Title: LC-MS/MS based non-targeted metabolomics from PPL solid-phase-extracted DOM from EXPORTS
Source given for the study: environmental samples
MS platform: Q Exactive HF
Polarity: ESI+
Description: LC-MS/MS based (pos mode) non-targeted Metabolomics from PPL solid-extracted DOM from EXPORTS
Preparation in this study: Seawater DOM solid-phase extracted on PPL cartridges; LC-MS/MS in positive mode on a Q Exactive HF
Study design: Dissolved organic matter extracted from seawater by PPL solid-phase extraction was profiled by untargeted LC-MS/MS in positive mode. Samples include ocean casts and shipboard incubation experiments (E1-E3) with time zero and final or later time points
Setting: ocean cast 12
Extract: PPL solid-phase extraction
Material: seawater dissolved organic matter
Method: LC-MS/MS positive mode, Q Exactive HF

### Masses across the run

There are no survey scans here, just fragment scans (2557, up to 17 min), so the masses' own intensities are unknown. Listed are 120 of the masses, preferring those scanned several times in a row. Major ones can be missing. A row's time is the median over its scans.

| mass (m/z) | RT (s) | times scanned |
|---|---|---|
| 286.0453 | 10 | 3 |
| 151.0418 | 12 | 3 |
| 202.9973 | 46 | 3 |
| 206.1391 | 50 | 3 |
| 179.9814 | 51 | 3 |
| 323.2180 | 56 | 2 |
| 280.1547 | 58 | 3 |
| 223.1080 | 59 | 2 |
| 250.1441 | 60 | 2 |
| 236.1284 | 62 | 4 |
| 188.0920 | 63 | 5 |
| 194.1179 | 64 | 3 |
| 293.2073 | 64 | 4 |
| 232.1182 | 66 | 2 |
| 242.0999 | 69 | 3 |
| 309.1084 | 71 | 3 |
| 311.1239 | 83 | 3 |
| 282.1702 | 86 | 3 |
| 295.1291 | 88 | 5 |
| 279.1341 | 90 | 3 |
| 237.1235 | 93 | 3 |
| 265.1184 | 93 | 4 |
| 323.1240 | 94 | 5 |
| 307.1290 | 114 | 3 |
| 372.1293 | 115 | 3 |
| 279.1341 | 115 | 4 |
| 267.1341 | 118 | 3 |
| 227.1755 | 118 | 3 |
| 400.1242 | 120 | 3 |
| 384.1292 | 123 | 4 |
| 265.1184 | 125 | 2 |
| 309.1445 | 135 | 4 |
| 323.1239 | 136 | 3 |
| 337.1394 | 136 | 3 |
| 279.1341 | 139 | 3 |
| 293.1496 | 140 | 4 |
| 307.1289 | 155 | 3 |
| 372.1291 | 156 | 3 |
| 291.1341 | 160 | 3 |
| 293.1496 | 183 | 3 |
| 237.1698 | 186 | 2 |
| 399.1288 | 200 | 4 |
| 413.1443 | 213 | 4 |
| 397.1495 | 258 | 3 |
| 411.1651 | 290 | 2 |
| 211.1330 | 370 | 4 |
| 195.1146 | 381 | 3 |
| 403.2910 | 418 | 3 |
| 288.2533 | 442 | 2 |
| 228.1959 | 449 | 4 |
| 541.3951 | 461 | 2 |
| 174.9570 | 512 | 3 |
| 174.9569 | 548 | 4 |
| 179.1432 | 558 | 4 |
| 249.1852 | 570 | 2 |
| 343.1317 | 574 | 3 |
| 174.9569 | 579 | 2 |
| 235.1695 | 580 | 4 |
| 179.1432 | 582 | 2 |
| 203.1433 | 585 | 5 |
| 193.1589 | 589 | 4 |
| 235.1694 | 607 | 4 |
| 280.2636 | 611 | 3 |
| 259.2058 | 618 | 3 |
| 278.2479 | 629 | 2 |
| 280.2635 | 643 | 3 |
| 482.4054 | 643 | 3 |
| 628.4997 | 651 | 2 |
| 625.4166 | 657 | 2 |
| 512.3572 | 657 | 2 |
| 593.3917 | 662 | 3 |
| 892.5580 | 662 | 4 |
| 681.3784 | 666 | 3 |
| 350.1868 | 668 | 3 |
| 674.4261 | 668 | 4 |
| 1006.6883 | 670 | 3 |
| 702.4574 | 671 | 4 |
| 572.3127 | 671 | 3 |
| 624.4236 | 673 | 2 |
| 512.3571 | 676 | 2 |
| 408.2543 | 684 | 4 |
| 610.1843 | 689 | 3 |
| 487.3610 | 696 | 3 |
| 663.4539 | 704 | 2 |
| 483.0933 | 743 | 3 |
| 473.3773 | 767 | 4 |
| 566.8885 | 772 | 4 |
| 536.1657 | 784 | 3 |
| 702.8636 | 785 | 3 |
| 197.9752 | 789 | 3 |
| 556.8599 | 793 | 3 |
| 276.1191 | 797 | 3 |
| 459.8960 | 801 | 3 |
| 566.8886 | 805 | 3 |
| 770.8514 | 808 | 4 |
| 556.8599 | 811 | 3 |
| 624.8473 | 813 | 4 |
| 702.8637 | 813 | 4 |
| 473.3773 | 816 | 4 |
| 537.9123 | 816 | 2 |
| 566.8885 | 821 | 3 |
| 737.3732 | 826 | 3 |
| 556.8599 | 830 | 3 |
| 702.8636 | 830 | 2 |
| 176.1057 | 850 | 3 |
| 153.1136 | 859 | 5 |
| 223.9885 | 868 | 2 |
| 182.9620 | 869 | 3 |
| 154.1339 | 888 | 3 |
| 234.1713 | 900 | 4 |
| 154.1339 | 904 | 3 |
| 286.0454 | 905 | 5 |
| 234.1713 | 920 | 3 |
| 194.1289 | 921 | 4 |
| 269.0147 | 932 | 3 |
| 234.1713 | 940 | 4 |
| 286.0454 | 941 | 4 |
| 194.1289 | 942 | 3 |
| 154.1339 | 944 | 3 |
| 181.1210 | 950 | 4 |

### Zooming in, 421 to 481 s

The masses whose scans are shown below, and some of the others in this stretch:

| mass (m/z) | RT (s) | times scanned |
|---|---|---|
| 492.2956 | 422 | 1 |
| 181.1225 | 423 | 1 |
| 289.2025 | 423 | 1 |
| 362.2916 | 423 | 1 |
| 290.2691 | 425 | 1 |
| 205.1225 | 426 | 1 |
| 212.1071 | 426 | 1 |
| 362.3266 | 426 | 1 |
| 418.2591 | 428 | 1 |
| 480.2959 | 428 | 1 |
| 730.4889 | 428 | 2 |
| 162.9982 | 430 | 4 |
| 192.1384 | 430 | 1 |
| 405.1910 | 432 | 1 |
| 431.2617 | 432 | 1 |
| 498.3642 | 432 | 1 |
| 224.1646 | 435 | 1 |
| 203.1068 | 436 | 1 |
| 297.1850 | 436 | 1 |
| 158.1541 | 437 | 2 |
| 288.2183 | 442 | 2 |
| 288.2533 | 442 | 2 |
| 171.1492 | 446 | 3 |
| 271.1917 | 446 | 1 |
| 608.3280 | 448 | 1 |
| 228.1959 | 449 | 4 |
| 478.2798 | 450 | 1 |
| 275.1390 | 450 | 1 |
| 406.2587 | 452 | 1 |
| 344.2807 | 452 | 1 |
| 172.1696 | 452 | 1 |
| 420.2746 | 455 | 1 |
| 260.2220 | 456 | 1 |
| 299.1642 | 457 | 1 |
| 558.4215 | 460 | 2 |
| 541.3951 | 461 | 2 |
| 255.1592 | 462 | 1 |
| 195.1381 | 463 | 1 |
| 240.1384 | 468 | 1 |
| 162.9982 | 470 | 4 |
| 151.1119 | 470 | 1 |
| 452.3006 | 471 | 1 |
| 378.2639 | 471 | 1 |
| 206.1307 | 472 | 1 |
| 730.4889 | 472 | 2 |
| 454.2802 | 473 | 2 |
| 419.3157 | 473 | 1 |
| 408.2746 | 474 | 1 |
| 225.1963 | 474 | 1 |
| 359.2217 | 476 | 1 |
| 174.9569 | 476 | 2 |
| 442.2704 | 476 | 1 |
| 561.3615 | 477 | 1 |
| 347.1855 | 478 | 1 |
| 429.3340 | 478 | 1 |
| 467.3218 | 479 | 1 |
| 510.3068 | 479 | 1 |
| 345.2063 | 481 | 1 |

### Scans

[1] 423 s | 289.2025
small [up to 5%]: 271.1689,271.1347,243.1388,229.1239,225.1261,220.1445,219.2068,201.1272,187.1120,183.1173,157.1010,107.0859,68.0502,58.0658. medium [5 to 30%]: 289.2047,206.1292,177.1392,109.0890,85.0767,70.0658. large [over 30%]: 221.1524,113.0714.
By mass alone: 113.0714 C5H9N2O+, 85.0767 C4H9N2+, 70.0658 C4H8N+. Commonly read as 70.0658 (proline immonium), though other structures fit. Ranked ion formulas (unconfirmed): C16H25N4O+, score 0.48. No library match.

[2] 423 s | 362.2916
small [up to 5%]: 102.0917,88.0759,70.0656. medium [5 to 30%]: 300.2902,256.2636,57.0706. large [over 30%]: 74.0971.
By mass alone: 74.0971 C4H12N+. No formula scored well. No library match.

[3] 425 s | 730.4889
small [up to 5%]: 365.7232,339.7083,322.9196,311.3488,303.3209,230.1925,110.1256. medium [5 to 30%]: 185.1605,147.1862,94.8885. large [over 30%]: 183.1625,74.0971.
By mass alone: 74.0971 C4H12N+. Ranked ion formulas (unconfirmed): C42H68NO9+, score 0.24. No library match.

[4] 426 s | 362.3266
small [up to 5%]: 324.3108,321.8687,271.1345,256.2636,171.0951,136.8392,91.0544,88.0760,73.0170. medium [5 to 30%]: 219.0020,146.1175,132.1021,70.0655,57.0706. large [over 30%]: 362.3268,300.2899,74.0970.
Tentatively CCCCCCCCCCCCN(CCOCCO)CCOCCO or a related isomer (C20H43NO4, [M+H]+).
Annotated peaks:
  57.0706 C4H9+
  70.0655 C4H8N+
  74.0970 C4H12N+
  88.0760 C4H10NO+
  91.0544 C7H7+
  132.1021 C6H14NO2+
  146.1175 C7H16NO2+
  256.2636 C16H34NO+
  300.2899 C18H38NO2+
  362.3268 C20H44NO4+ precursor

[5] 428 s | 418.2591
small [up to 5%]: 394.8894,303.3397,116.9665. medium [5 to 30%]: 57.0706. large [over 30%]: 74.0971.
Best ion formula, uncertain: C24H36NO5+. Another ion of the same compound would help confirm this.
Annotated peaks:
  57.0706 C4H9+
  74.0971 C4H12N+

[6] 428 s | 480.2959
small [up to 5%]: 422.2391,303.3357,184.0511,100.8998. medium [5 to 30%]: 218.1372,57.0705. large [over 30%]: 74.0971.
By mass alone: 74.0971 C4H12N+, 57.0705 C4H9+. No formula scored well. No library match.

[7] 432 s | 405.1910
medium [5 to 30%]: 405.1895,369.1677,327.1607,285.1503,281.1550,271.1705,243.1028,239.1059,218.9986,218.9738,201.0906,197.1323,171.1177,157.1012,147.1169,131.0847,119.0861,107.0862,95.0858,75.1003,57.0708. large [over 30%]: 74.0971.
Composition C22H29O7+; not identified further. This scan alone may not settle the call. Some main peaks are unassigned, so the spectrum may be mixed.

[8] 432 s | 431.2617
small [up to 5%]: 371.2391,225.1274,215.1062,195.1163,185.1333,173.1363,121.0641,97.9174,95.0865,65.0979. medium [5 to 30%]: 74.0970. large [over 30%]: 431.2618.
Best ion formula, uncertain: C20H40NaO8+. Another ion of the same compound would help confirm this.

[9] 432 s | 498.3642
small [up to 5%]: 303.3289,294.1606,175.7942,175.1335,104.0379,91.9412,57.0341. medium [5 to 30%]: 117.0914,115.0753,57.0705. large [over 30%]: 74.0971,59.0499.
Best ion formula, uncertain: C24H52NO9+. The call may need more than this one scan.
Annotated peaks:
  57.0705 C4H9+
  59.0499 C3H7O+
  115.0753 C6H11O2+
  117.0914 C6H13O2+

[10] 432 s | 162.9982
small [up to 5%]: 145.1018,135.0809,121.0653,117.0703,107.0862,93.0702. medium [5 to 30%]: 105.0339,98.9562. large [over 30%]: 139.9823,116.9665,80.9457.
Reads as inorganic or metal-containing ion.

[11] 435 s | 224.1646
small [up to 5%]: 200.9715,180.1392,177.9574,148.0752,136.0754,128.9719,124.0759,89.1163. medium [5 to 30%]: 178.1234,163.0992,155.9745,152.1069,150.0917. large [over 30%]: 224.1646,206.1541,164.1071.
C13H22NO2+; most likely C13H21NO2 as [M+H]+. No structure assigned.
Annotated peaks:
  150.0917 C9H12NO+
  152.1069 C9H14NO+
  164.1071 C10H14NO+
  178.1234 C11H16NO+
  206.1541 C13H20NO+
  224.1646 C13H22NO2+ precursor

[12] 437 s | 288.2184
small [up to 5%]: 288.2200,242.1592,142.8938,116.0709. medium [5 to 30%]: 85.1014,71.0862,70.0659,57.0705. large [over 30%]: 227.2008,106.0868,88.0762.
Best ion formula, uncertain: C15H30NO4+.
Annotated peaks:
  57.0705 C4H9+
  70.0659 C4H8N+
  71.0862 C5H11+
  85.1014 C6H13+
  88.0762 C4H10NO+
  106.0868 C4H12NO2+
  116.0709 C5H10NO2+
  227.2008 C14H27O2+
  288.2200 C15H30NO4+ precursor

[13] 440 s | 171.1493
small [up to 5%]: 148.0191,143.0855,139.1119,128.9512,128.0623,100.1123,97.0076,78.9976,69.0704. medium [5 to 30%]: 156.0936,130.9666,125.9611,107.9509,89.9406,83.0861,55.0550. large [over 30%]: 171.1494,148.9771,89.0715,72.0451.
C9H19N2O+; most likely C9H18N2O as [M+H]+. No structure assigned.
Ranked candidates for C9H18N2O [M+H]+:
  3-Cyclohexyl-1,1-dimethylurea, CN(C)C(=O)NC1CCCCC1 (49%)
  not listed (51%)
Annotated peaks:
  55.0550 C4H7+
  69.0704 C5H9+
  72.0451 C3H6NO+
  83.0861 C6H11+
  89.0715 C3H9N2O+
  100.1123 C6H14N+
  171.1494 C9H19N2O+ precursor

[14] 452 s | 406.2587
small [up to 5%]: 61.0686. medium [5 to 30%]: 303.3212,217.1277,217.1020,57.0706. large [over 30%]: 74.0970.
Best ion formula, uncertain: C23H36NO5+.
Annotated peaks:
  57.0706 C4H9+
  74.0970 C4H12N+
  217.1020 C17H13+

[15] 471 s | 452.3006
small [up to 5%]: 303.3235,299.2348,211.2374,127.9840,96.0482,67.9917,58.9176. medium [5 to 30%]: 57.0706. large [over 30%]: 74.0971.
By mass alone: 74.0971 C4H12N+. Ranked ion formulas (unconfirmed): C25H42NO6+, score 0.29. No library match.

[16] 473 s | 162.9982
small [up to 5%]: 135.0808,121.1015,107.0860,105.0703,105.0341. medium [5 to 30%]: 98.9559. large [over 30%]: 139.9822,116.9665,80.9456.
Reads as inorganic or metal-containing ion.

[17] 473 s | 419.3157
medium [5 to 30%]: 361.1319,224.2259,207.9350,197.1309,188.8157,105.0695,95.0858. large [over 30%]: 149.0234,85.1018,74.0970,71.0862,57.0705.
C26H43O4+; most likely C26H42O4 as [M+H]+. No structure assigned.
Annotated peaks:
  57.0705 C4H9+
  71.0862 C5H11+
  85.1018 C6H13+
  95.0858 C7H11+
  105.0695 C8H9+
  149.0234 C8H5O3+

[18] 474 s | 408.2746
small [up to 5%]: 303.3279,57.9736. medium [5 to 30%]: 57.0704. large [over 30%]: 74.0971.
Composition C23H38NO5+; not identified further. This scan alone may not settle the call.
Ranked candidates for C23H34O5 [M+NH4]+:
  Mevastatin, CCC(C)C(=O)OC1CCC=C2C=CC(C)C(CCC3CC(O)CC(=O)O3)C21 (14%)
  not listed (86%)
Annotated peaks:
  57.0704 C4H9+
  74.0971 C4H12N+

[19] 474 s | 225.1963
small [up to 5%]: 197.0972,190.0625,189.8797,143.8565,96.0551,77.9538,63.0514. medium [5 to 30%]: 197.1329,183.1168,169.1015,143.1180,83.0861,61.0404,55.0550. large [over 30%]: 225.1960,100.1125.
Likely Dicyclohexylurea, O=C(NC1CCCCC1)NC1CCCCC1 (C13H24N2O, [M+H]+). This scan alone may not settle the call.
Ranked candidates for C13H24N2O [M+H]+:
  Dicyclohexylurea, O=C(NC1CCCCC1)NC1CCCCC1 (79%)
  not listed (21%)
Annotated peaks:
  55.0550 C4H7+
  83.0861 C6H11+ (piece *C1CCCCC1)
  100.1125 C6H14N+ (piece *NC1CCCCC1)
  143.1180 C7H15N2O+ (piece *NC(=O)NC1CCCCC1)
  225.1960 C13H25N2O+ precursor

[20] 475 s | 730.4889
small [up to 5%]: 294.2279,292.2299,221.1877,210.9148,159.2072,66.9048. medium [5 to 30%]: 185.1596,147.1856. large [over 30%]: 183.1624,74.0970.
By mass alone: 74.0970 C4H12N+. Ranked ion formulas (unconfirmed): C42H68NO9+, score 0.40. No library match.

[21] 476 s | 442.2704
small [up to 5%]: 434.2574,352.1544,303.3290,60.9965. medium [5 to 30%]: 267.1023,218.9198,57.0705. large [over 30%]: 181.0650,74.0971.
Ranked ion formulas (unconfirmed): C25H36N3O4+, score 0.84. Top candidate: [M+H]+ of C25H35N3O4. If C25H36N3O4+: assigned ions: 267.1023 C17H15O3+, 181.0650 C13H9O+, 74.0971 C4H12N+, 57.0705 C4H9+. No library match.

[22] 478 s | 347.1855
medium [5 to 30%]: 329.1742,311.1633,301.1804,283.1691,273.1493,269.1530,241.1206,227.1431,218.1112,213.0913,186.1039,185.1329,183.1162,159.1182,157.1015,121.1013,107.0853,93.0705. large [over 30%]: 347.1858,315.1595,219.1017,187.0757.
C20H27O5+; most likely C20H26O5 as [M+H]+. No structure assigned.
Ranked candidates for C20H26O5 [M+H]+:
  COC(=O)C1(C)CCCC2(C)c3cc(OC)c(C(=O)O)cc3CCC12 (15%)
  COC(=O)c1cc(O)cc2c1CCC1C(C)(C(=O)OC)CCCC21C (8%)
  COC(=O)c1cc2c(cc1O)C1(C)CCCC(C)(C(=O)OC)C1CC2 (7%)
  COC(=O)c1cc2c(cc1OC)C1CCCC(C)(C(=O)OC)C1CC2 (5%)
  not listed (65%)
Annotated peaks:
  93.0705 C7H9+
  107.0853 C8H11+
  121.1013 C9H13+
  157.1015 C12H13+
  159.1182 C12H15+
  185.1329 C14H17+
  186.1039 C13H14O+•
  187.0757 C12H11O2+
  213.0913 C14H13O2+
  219.1017 C13H15O3+
  227.1431 C16H19O+
  273.1493 C17H21O3+
  301.1804 C19H25O3+
  315.1595 C19H23O4+
  347.1858 C20H27O5+ precursor

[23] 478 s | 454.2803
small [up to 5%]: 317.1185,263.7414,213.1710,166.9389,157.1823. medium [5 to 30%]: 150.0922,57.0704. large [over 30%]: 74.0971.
Best ion formula, uncertain: C24H40NO7+. This scan alone may not settle the call.
Annotated peaks:
  57.0704 C4H9+
  74.0971 C4H12N+
  150.0922 C9H12NO+

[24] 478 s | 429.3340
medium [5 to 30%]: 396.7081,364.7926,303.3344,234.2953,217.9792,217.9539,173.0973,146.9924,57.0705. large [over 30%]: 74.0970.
By mass alone: 74.0970 C4H12N+, 57.0705 C4H9+. No formula scored well. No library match.

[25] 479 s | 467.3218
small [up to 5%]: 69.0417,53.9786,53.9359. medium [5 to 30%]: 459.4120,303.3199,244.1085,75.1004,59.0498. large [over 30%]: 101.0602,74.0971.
Best ion formula, uncertain: C23H47O9+. Another ion of the same compound would help confirm this.
Annotated peaks:
  59.0498 C3H7O+
  101.0602 C5H9O2+

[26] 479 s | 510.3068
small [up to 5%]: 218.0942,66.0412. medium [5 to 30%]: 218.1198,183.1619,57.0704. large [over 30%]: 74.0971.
By mass alone: 74.0971 C4H12N+, 57.0704 C4H9+. No formula scored well. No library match.

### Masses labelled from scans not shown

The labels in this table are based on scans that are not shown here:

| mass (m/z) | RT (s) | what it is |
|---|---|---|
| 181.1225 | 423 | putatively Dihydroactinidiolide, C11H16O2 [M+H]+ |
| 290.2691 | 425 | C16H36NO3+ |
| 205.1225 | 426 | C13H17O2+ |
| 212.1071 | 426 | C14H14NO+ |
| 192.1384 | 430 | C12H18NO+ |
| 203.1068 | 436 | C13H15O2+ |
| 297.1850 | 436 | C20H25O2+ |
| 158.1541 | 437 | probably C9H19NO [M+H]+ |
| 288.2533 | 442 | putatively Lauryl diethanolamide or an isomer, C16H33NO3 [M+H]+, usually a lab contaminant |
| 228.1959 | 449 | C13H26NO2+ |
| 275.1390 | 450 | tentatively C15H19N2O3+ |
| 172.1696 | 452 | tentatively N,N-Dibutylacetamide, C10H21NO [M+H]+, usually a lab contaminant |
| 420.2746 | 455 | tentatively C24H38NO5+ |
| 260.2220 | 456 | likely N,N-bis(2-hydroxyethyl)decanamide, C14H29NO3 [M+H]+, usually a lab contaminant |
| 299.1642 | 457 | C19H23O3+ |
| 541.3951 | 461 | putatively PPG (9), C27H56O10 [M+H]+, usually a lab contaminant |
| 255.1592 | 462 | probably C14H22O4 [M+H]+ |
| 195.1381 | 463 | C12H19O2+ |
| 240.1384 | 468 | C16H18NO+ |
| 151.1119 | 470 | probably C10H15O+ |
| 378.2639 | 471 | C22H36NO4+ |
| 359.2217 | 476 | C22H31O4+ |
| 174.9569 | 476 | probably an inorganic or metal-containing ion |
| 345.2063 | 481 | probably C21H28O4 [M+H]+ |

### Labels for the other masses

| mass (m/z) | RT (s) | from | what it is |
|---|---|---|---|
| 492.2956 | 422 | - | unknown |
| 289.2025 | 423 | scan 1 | unknown |
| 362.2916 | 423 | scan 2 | unknown |
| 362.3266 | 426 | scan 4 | tentatively CCCCCCCCCCCCN(CCOCCO)CCOCCO or an isomer, C20H43NO4 [M+H]+, usually a lab contaminant |
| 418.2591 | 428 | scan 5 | tentatively C24H36NO5+ |
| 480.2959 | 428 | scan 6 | unknown |
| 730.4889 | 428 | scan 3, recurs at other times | unknown (perhaps background, or a peak's tail) |
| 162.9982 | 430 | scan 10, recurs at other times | probably an inorganic or metal-containing ion (perhaps background, or a peak's tail) |
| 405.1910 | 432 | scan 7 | probably C22H29O7+ (the spectrum may be mixed) |
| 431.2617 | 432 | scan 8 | tentatively C20H40NaO8+ |
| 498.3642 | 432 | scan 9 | tentatively C24H52NO9+ |
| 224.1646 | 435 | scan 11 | probably C13H21NO2 [M+H]+ |
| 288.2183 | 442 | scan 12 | tentatively C15H30NO4+ |
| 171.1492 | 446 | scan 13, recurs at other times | probably C9H18N2O [M+H]+ (perhaps background, or a peak's tail) |
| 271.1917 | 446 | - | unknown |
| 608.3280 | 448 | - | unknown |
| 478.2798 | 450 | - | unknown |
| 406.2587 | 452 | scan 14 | tentatively C23H36NO5+ |
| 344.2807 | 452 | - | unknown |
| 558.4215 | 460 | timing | probably [M+NH4]+ of the molecule that gives 541.3951 (putatively PPG (9)), usually a lab contaminant |
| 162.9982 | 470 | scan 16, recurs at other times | probably an inorganic or metal-containing ion (perhaps background, or a peak's tail) |
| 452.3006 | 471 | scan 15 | unknown |
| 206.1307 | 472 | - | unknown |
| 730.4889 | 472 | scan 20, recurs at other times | unknown (perhaps background, or a peak's tail) |
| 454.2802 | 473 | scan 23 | tentatively C24H40NO7+ |
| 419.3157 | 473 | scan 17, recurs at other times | probably C26H42O4 [M+H]+ (perhaps background, or a peak's tail) |
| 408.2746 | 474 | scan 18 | probably C23H38NO5+ |
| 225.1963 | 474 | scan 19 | likely Dicyclohexylurea, C13H24N2O [M+H]+, usually a lab contaminant |
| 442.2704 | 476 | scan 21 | unknown |
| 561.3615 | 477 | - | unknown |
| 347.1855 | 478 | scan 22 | probably C20H26O5 [M+H]+ |
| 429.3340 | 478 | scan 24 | unknown |
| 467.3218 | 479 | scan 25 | tentatively C23H47O9+ |
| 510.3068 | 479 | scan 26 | unknown |

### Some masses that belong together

- At 461 s, 2 masses probably come from one molecule, putatively PPG (9) (C27H56O10), usually a lab contaminant: 541.3951 [M+H]+ and 558.4215 [M+NH4]+.